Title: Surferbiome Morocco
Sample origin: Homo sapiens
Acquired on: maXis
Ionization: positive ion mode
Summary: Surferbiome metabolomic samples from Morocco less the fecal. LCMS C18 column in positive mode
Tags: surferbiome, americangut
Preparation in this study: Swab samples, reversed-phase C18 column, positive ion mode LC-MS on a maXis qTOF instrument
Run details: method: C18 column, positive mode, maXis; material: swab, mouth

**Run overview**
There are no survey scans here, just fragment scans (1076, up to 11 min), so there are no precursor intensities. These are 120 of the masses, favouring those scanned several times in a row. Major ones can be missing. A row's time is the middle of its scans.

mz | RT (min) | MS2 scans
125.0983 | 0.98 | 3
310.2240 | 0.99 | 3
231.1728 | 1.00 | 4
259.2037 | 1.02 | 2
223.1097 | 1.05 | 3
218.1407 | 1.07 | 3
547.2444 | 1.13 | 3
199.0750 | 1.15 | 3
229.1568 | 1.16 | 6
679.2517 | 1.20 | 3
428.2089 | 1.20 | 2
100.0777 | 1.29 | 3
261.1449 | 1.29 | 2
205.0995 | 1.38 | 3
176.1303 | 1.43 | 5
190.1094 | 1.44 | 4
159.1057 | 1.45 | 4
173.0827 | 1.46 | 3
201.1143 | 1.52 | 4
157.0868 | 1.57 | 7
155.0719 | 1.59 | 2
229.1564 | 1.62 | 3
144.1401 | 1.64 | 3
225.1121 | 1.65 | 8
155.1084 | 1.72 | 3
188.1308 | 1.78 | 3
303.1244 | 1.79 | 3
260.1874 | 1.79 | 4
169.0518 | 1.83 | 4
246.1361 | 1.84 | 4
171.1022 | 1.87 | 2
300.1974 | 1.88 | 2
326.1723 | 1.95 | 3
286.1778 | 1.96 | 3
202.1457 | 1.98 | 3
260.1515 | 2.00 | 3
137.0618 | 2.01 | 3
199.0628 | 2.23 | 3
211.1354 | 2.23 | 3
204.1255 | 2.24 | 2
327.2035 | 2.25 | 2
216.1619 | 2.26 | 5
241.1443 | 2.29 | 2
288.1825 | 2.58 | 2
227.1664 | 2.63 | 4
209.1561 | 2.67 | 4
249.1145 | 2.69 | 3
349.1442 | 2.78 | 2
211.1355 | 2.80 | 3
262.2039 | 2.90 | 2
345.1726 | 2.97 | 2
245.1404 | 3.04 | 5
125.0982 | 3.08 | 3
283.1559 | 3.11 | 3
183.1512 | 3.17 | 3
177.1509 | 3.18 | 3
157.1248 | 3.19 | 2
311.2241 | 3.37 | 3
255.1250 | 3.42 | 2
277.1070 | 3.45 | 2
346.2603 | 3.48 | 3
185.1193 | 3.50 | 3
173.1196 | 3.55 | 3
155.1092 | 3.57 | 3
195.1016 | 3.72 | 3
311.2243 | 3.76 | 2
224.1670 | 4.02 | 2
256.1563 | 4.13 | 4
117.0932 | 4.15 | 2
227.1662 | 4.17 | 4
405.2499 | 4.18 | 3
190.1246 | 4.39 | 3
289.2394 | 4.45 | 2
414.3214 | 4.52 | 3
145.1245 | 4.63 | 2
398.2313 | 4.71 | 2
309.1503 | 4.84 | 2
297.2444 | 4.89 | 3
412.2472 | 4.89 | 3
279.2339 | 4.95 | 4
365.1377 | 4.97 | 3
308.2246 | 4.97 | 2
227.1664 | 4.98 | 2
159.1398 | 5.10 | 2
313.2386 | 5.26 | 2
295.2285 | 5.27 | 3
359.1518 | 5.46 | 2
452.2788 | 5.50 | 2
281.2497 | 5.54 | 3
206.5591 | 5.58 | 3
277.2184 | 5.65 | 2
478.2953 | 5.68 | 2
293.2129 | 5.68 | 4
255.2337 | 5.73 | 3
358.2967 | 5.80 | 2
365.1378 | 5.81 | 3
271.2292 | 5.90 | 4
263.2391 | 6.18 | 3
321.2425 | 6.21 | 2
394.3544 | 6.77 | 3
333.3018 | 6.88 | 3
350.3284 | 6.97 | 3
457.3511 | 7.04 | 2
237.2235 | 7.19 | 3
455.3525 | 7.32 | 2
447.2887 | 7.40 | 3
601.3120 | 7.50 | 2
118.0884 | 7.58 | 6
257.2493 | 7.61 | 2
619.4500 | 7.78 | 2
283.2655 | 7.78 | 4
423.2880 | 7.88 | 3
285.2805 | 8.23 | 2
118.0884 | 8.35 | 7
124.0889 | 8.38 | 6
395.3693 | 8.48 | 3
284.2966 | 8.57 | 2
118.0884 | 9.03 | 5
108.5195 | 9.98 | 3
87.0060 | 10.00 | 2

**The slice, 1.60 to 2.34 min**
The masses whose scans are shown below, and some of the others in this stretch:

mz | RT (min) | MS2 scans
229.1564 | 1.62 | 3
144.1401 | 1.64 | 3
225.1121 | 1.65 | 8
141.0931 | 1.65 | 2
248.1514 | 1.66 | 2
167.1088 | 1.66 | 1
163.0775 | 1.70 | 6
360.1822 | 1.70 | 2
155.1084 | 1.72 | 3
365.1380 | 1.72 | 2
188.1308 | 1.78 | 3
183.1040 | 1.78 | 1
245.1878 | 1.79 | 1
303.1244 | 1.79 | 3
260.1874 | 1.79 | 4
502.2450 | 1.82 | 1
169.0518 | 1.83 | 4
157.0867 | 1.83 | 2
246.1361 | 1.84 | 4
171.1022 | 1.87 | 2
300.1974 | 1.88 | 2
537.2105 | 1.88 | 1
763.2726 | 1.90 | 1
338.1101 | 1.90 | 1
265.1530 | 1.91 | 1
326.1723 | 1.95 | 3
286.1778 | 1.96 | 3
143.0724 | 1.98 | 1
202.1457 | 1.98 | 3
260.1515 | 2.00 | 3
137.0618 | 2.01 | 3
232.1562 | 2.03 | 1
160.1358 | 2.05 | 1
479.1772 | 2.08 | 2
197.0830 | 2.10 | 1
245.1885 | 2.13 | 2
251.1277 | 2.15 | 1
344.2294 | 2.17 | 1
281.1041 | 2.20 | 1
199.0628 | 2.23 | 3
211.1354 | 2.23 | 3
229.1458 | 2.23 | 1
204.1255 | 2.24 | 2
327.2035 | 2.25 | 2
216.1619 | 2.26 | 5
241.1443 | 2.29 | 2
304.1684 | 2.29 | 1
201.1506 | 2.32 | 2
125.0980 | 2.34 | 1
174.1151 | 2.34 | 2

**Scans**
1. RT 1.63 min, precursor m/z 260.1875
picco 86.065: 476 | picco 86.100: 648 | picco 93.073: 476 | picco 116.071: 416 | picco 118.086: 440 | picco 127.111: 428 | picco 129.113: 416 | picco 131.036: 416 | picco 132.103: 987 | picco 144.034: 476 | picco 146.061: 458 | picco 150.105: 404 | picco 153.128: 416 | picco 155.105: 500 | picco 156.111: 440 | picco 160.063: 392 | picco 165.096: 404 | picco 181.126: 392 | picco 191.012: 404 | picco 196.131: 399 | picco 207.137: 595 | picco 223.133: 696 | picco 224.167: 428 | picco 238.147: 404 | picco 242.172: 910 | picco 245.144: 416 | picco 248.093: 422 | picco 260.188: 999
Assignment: Precursor loses 2 H2O to 224.167. Ion formula probably C13H26NO4+. The call may need more than this one scan. Some main peaks are unassigned, so the spectrum may be mixed.

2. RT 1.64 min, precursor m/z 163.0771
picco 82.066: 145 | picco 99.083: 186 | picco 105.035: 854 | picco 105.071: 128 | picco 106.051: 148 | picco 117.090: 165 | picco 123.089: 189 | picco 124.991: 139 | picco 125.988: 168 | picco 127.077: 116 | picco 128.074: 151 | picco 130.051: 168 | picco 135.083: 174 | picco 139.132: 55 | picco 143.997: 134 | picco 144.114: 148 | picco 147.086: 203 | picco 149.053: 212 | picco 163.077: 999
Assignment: Precursor loses CO to 135.083. Ion formula probably C10H11O2+. A better scan would help confirm this.

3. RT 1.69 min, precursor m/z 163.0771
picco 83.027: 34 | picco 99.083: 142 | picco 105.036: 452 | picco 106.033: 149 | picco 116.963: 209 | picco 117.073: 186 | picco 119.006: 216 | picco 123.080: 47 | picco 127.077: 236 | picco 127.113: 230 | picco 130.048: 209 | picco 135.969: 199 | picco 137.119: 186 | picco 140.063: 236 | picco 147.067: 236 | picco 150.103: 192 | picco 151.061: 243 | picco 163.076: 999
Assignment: Ion formula probably C10H11O2+. A better scan would help confirm this. Some main peaks are unassigned, so the spectrum may be mixed.

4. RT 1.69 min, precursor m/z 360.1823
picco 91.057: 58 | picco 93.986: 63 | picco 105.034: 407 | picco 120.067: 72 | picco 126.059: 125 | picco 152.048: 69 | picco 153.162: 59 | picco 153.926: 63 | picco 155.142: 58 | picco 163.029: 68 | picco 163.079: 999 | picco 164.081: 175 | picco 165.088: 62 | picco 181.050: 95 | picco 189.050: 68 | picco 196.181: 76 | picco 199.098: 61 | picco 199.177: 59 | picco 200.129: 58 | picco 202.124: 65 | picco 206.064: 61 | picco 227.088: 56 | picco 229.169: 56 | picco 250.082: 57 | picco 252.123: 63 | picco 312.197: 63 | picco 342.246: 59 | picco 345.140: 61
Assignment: Assigned product ions: 181.050 C9H9O4+, 163.079 C10H11O2+, 105.034 C7H5O+. Ion formula probably C20H26NO5+.

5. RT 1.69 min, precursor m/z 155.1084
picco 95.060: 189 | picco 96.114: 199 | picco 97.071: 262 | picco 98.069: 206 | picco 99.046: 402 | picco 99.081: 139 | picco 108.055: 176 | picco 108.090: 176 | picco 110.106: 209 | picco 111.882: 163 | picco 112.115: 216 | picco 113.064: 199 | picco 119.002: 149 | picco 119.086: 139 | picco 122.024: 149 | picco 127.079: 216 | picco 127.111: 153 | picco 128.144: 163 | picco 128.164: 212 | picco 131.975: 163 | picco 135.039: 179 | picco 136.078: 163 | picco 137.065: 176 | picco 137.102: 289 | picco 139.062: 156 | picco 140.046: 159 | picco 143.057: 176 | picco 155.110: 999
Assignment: Precursor loses 2 H2O to 119.086, C4H8 to 99.046.

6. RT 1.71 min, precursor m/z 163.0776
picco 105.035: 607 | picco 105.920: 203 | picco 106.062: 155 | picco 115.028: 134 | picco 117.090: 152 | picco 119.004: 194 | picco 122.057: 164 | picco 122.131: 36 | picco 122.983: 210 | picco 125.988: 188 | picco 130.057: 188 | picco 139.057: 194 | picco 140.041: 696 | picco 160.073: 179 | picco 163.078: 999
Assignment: Ion formula probably C10H11O2+. A better scan would help confirm this. Some main peaks are unassigned, so the spectrum may be mixed.

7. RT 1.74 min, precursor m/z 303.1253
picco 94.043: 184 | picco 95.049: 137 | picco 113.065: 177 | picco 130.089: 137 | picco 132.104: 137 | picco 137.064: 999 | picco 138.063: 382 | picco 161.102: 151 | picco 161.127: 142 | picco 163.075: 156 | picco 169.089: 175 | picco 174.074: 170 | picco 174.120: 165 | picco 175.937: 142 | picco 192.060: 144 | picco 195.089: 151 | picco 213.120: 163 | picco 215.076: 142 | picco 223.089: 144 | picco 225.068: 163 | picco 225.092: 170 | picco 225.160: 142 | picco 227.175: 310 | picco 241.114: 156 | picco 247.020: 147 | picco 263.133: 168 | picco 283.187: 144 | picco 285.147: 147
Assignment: Ion formula probably C17H19O5+. A better scan would help confirm this. Some main peaks are unassigned, so the spectrum may be mixed.

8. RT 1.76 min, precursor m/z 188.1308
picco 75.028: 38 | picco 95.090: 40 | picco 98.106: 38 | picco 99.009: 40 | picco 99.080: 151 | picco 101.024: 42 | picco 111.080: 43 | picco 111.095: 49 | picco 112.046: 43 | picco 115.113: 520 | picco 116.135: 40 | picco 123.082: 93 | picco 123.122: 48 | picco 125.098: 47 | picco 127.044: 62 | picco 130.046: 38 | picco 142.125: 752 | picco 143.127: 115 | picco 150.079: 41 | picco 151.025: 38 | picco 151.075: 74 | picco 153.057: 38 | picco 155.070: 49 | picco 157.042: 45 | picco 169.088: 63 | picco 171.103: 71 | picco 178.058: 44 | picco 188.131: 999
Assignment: Precursor loses CH2O2 to 142.125. Fragment formulas: 142.125 C8H16NO+, 123.082 C8H11O+, 115.113 C7H15O+, 99.080 C6H11O+. Likely formula C9H17NO3 ([M+H]+, ion C9H18NO3+).

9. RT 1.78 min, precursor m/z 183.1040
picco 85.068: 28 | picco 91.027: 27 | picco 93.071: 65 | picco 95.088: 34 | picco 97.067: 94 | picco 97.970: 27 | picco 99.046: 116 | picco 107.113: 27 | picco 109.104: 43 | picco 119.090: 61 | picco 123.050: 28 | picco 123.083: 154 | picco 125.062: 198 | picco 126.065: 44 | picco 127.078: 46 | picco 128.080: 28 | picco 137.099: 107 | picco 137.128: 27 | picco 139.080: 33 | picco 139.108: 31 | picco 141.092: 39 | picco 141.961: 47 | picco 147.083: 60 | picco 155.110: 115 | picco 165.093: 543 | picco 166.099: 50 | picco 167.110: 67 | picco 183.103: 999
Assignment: Assigned product ions: 165.093 C10H13O2+, 137.099 C9H13O+, 125.062 C7H9O2+, 123.083 C8H11O+, 99.046 C5H7O2+, 93.071 C7H9+. Composition C10H15O3+; not identified further.

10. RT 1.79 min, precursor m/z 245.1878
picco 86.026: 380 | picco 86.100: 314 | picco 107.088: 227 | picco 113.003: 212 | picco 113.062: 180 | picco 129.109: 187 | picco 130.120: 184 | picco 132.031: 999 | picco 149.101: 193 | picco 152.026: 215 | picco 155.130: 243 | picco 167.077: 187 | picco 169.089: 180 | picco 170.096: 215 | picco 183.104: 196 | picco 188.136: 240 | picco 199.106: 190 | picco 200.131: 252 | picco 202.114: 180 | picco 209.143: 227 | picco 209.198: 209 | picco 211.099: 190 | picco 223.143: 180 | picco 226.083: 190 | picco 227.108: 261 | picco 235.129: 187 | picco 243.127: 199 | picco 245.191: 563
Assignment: Precursor loses C2H7N to 200.131. Low-mass fragments fit 107.088 C8H11+, 86.026 C3H4NO2+.

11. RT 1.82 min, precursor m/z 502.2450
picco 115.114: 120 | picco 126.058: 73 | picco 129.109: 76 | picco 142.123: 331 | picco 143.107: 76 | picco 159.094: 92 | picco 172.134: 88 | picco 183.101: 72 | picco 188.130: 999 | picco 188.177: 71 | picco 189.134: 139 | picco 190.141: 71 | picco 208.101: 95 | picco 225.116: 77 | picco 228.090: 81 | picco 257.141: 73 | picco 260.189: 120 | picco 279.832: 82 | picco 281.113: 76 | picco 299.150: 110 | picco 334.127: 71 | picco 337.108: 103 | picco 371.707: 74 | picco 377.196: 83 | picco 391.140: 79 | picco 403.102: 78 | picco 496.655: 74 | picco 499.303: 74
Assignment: Low-mass fragments fit 126.058 C6H8NO2+, 115.114 C7H15O+.

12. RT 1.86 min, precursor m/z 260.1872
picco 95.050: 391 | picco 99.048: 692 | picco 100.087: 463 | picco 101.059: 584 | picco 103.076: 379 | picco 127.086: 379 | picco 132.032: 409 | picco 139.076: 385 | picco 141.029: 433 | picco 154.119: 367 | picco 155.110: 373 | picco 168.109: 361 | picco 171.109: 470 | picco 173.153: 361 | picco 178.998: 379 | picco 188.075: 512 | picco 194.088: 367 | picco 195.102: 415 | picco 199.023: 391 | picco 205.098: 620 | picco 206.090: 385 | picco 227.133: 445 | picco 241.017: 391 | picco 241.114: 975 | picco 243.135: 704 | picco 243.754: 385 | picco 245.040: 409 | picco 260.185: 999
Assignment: Ion formula probably C13H26NO4+. The call may need more than this one scan. Some main peaks are unassigned, so the spectrum may be mixed.

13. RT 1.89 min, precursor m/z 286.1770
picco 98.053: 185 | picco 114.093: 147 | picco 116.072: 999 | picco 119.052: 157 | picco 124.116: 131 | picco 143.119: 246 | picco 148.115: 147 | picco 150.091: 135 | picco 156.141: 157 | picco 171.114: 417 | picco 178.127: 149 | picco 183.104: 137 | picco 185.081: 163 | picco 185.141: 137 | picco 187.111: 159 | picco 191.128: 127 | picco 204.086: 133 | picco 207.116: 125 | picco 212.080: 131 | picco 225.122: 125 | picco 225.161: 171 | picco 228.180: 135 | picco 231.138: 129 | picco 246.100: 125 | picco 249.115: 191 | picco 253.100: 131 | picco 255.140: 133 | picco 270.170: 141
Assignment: Low-mass fragments fit 116.072 C5H10NO2+. Tentative formulas, best first: C13H24N3O4+, score 0.10.

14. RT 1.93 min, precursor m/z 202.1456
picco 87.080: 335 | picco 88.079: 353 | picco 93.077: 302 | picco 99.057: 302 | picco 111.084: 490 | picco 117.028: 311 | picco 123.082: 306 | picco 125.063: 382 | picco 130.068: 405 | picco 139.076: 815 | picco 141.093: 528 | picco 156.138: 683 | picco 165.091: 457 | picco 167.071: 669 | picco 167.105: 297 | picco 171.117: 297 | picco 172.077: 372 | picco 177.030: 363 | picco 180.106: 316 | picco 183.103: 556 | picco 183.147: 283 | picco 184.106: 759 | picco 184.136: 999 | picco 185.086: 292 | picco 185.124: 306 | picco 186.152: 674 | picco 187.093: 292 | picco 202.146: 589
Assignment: Precursor loses H2O to 184.136. Composition C10H20NO3+; not identified further. Some main peaks are unassigned, so the spectrum may be mixed.

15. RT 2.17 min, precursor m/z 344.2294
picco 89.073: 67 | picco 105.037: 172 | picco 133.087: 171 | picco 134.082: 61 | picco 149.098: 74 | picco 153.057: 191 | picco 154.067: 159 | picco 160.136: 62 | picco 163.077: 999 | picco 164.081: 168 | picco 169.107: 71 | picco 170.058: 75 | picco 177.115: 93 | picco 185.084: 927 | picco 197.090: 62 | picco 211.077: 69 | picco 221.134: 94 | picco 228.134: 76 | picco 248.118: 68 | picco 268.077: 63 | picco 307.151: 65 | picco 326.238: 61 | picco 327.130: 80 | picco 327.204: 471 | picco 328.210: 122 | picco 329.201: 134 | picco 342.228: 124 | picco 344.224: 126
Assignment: Precursor loses NH3 to 327.204. Likely heptaethylene glycol, OCCOCCOCCOCCOCCOCCOCCO (C14H30O8, [M+NH4]+). Likely class: Organooxygen compounds. A better scan would help confirm this.
Possible structures for C14H30O8 [M+NH4]+ (probability):
  heptaethylene glycol, OCCOCCOCCOCCOCCOCCOCCO 0.84
  something else 0.16

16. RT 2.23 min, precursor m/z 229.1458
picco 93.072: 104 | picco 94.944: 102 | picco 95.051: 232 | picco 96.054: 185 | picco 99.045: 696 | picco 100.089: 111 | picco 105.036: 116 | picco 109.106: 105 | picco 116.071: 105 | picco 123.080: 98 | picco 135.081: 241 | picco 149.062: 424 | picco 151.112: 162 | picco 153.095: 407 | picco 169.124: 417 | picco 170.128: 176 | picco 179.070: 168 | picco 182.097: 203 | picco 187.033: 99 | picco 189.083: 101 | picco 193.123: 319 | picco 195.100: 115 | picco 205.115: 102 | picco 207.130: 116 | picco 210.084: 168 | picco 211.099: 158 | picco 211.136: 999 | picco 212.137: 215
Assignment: Fragment formulas: 211.136 C12H19O3+, 193.123 C12H17O2+, 169.124 C10H17O2+, 149.062 C9H9O2+, 135.081 C9H11O+, 99.045 C5H7O2+. Likely formula C12H20O4 ([M+H]+, ion C12H21O4+).

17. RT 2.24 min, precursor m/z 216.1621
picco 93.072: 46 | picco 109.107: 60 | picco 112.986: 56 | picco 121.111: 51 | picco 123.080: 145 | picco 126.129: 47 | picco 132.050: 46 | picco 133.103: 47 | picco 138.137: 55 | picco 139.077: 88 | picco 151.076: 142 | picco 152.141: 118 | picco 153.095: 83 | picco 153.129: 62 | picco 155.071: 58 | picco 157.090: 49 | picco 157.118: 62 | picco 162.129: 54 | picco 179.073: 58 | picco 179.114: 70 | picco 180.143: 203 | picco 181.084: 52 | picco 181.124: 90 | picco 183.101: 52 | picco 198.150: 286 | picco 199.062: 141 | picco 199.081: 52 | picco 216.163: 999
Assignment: Precursor loses H2O + NH3 to 181.124, 2 H2O to 180.143, 3 H2O to 162.129, C3H9N to 157.090. Fragments: 198.150 C11H20NO2+, 181.124 C11H17O2+, 139.077 C8H11O2+, 123.080 C8H11O+. Ion formula probably C11H22NO3+.

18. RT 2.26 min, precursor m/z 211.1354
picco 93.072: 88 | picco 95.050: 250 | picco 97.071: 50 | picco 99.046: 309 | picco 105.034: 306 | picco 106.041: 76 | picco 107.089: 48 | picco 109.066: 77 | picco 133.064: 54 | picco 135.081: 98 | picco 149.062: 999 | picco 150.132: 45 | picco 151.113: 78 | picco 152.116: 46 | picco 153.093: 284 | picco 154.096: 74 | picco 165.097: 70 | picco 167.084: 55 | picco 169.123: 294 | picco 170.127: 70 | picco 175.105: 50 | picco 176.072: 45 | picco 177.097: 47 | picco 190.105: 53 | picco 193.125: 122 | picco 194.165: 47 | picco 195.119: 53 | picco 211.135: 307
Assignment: Comes out with scan 16, and the two masses fit one molecule, C12H20O4, as [M+H]+ there and [M+H-H2O]+ here. That would make the ion C12H19O3+.
Possible structures for C12H18O3 [M+H]+ (probability):
  CC(=O)C=CC1C2(C)CC(O)CC1(C)O2 0.10
  something else 0.90

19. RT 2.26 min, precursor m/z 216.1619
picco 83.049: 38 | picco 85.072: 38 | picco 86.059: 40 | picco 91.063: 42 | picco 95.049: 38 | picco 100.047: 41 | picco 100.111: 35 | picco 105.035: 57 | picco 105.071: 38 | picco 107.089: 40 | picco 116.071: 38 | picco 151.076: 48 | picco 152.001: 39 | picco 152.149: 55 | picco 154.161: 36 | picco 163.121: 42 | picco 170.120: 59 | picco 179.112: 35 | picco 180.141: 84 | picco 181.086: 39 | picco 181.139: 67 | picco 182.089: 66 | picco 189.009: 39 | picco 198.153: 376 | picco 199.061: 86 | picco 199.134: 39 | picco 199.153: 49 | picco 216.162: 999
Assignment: Precursor loses H2O to 198.153, 2 H2O to 180.141, C2H6O to 170.120. Assigned product ions: 199.134 C11H19O3+, 198.153 C11H20NO2+, 180.141 C11H18NO+, 170.120 C9H16NO2+, 105.035 C7H5O+, 86.059 C4H8NO+. Ion formula probably C11H22NO3+.

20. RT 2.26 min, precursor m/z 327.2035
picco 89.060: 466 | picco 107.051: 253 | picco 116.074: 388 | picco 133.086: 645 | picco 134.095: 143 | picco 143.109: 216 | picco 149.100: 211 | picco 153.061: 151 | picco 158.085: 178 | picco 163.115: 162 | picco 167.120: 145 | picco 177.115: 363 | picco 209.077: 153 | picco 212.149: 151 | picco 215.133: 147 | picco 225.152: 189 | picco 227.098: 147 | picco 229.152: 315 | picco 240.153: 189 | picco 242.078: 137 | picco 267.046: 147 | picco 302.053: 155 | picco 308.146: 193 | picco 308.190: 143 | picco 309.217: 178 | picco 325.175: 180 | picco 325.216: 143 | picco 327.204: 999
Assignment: Appears at about the same time as scan 15, and together they fit one molecule, C14H30O8, as [M+NH4]+ there and [M+H]+ here. Fragments: 177.115 C8H17O4+, 133.086 C6H13O3+, 89.060 C4H9O2+. [M+H]+ of C14H30O8; best candidate, uncertain: heptaethylene glycol, OCCOCCOCCOCCOCCOCCOCCO.

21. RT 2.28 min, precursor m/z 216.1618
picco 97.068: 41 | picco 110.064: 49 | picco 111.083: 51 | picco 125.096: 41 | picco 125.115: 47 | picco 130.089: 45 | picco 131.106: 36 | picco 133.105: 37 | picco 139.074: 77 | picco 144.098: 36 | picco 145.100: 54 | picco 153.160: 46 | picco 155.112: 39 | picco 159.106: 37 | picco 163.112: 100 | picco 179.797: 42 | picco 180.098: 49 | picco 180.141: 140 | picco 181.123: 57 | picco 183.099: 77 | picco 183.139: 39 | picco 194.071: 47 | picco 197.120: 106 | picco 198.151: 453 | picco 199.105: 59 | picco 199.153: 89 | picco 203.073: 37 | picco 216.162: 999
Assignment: Precursor loses H2O to 198.151, H2O + NH3 to 181.123, 2 H2O to 180.141. Fragment formulas: 198.151 C11H20NO2+, 180.141 C11H18NO+. Ion formula probably C11H22NO3+.

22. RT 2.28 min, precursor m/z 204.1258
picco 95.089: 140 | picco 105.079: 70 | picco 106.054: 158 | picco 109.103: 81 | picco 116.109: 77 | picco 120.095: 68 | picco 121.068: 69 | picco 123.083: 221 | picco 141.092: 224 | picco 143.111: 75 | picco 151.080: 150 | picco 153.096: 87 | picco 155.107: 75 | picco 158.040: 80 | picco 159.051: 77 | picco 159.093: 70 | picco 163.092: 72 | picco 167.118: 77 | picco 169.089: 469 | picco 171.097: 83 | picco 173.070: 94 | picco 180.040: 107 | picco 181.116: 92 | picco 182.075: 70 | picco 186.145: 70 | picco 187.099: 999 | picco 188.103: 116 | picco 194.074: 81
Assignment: Precursor loses NH3 to 187.099, H2O + NH3 to 169.089. Fragments: 187.099 C9H15O4+, 169.089 C9H13O3+. Ion formula probably C9H18NO4+.

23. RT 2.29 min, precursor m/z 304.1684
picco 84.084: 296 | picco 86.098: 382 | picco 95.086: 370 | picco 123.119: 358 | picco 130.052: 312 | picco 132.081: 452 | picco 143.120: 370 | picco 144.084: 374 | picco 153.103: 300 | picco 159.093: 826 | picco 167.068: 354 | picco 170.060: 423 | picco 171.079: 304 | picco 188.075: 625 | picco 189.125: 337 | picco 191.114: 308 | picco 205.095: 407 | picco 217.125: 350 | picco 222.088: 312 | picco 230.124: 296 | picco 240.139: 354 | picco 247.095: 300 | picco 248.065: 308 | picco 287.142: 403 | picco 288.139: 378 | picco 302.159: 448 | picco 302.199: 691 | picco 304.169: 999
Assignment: Precursor loses NH3 to 287.142. Fragment formulas: 287.142 C16H19N2O3+, 170.060 C11H8NO+, 159.093 C10H11N2+, 132.081 C9H10N+. [M+H]+ of C16H21N3O3; a weak lead is Val-trp, CC(C)C(N)C(=O)NC(Cc1c[nH]c2ccccc12)C(=O)O or something close to it.
Possible structures for C16H21N3O3 [M+H]+ (probability):
  Val-trp, CC(C)C(N)C(=O)NC(Cc1c[nH]c2ccccc12)C(=O)O 0.21
  tryptophylvaline, CC(C)C(NC(=O)C(N)Cc1c[nH]c2ccccc12)C(=O)O 0.12
  2-(2-aminopentanoylamino)-3-(1H-indol-3-yl)propanoic acid, CCCC(N)C(=O)NC(Cc1c[nH]c2ccccc12)C(=O)O 0.06
  something else 0.61

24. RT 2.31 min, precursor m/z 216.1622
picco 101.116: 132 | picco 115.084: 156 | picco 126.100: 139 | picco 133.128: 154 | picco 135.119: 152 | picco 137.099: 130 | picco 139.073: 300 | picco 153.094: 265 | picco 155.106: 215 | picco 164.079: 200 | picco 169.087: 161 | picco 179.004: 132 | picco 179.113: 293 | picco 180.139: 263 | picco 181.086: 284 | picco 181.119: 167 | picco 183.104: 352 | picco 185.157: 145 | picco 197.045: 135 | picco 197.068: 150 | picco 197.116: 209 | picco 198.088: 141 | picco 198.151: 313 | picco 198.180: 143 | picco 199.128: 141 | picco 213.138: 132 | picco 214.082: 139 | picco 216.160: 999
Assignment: Precursor loses H2O to 198.151. Fragments: 198.151 C11H20NO2+, 180.139 C11H18NO+, 153.094 C9H13O2+, 135.119 C10H15+. Ion formula probably C11H22NO3+. Some main peaks are unassigned, so the spectrum may be mixed.

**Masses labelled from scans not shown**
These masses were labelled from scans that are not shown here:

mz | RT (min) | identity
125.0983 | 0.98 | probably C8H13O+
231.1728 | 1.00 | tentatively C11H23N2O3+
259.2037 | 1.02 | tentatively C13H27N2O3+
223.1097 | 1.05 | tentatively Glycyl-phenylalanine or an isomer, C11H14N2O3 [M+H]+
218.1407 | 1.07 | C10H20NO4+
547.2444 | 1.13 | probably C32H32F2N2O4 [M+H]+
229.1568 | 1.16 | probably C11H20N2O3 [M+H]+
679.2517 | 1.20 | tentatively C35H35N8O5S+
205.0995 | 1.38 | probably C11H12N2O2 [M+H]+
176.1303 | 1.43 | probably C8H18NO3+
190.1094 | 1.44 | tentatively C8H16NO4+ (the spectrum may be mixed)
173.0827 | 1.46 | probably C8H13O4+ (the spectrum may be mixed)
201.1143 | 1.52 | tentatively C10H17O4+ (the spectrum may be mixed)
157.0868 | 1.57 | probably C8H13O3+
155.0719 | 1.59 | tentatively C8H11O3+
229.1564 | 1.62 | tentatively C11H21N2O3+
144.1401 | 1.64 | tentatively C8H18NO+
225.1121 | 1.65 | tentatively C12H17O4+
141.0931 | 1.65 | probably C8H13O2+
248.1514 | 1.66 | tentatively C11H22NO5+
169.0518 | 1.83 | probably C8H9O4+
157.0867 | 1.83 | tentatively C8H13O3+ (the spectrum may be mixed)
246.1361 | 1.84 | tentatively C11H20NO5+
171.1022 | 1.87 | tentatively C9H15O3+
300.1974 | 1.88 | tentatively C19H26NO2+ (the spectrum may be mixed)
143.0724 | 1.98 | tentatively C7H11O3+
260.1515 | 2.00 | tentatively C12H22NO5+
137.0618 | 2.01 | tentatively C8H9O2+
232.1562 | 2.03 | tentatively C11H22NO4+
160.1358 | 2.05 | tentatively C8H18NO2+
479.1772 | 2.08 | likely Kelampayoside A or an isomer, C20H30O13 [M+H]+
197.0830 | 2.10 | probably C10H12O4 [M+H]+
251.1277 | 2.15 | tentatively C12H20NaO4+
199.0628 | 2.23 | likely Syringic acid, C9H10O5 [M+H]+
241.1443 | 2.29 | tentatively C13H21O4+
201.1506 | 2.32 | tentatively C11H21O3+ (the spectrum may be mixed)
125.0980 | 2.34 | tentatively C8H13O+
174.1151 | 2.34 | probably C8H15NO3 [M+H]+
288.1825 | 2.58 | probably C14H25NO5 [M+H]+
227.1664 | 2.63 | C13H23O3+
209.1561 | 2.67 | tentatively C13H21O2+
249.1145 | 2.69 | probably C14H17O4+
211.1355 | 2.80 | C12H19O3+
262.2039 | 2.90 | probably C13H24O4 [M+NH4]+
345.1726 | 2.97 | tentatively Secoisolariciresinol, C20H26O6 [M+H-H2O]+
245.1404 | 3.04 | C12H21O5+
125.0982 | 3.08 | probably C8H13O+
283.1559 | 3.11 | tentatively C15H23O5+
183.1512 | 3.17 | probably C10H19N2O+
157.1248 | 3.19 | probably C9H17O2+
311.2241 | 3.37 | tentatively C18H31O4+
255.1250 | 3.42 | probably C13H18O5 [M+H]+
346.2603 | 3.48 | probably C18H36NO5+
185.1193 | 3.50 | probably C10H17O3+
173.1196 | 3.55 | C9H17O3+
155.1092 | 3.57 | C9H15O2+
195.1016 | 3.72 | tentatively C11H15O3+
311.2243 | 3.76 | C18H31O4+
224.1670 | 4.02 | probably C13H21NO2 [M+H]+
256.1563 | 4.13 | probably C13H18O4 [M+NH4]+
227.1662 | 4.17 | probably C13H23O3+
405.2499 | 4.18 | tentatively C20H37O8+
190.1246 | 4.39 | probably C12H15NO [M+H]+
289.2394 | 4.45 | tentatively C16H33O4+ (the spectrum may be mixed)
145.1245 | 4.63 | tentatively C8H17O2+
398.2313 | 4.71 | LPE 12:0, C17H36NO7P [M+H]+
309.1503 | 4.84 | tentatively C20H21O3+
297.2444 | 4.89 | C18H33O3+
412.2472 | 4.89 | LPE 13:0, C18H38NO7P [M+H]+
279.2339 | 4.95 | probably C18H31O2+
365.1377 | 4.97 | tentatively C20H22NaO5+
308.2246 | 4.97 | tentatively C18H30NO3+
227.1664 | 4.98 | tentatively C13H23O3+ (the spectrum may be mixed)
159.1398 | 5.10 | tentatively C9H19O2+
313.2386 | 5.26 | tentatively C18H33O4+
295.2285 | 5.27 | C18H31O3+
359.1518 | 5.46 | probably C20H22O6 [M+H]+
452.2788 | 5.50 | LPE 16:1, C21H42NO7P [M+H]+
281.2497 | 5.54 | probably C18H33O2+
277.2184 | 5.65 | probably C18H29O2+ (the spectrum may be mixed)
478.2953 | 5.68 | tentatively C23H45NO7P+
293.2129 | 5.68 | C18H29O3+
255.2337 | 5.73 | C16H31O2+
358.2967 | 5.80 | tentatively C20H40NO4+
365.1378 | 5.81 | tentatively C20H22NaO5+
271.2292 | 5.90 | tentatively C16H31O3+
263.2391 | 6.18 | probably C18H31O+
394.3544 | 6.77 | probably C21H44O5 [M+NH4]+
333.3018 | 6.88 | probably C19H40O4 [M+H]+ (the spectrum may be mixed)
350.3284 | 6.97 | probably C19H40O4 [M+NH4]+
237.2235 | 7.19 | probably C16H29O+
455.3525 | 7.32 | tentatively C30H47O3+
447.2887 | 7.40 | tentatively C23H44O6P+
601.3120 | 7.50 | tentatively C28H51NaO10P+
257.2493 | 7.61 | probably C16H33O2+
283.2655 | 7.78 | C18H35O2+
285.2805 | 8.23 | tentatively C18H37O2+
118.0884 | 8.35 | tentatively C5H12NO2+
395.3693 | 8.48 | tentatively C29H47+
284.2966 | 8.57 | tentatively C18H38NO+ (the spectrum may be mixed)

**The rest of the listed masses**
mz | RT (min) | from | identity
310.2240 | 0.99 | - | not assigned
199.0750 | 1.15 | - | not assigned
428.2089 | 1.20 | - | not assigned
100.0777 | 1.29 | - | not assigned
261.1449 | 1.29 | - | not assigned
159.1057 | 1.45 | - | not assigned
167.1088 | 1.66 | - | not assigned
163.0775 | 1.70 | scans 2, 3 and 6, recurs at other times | tentatively C10H11O2+ (perhaps background, or a peak's tail)
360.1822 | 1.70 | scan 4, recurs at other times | tentatively C20H26NO5+ (perhaps background, or a peak's tail)
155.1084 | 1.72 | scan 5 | not assigned
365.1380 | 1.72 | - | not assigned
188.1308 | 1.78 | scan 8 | probably C9H17NO3 [M+H]+
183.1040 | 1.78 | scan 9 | C10H15O3+
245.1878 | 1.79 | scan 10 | not assigned
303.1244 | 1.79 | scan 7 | tentatively C17H19O5+ (the spectrum may be mixed)
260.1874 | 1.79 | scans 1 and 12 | tentatively C13H26NO4+ (the spectrum may be mixed)
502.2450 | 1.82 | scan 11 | not assigned
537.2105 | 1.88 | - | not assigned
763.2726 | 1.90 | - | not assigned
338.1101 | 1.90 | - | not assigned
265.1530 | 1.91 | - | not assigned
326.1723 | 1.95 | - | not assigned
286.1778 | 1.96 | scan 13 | not assigned
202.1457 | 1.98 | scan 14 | probably C10H20NO3+ (the spectrum may be mixed)
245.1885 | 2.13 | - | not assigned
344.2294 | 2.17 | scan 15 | likely heptaethylene glycol, C14H30O8 [M+NH4]+, usually a lab contaminant
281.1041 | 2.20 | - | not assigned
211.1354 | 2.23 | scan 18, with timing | probably [M+H-H2O]+ of the molecule that gives 229.1458 (C12H20O4)
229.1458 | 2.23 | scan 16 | probably C12H20O4 [M+H]+
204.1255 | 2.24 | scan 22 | tentatively C9H18NO4+
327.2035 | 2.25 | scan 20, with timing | probably [M+H]+ of the molecule that gives 344.2294 (likely heptaethylene glycol), usually a lab contaminant
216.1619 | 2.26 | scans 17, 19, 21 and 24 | tentatively C11H22NO3+
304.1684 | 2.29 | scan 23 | tentatively Val-trp or an isomer, C16H21N3O3 [M+H]+
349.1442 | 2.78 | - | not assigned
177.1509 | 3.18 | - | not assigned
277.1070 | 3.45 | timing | probably [M+Na]+ of the molecule that gives 255.1250 (C13H18O5)
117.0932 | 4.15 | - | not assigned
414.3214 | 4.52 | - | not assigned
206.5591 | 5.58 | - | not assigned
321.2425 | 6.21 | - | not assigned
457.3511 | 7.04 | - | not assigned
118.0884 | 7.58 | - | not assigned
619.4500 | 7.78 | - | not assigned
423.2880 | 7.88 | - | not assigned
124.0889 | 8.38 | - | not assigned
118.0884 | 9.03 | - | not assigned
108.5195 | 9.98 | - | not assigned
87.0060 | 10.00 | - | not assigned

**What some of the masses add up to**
- At 2.17 min, 2 masses probably come from one molecule, likely heptaethylene glycol (C14H30O8), usually a lab contaminant: 344.2294 [M+NH4]+ and 327.2035 [M+H]+.
- At 2.23 min, 2 masses probably come from one molecule, C12H20O4: 229.1458 [M+H]+ and 211.1354 [M+H-H2O]+.
- At 3.42 min, 2 masses probably come from one molecule, C13H18O5: 255.1250 [M+H]+ and 277.1070 [M+Na]+.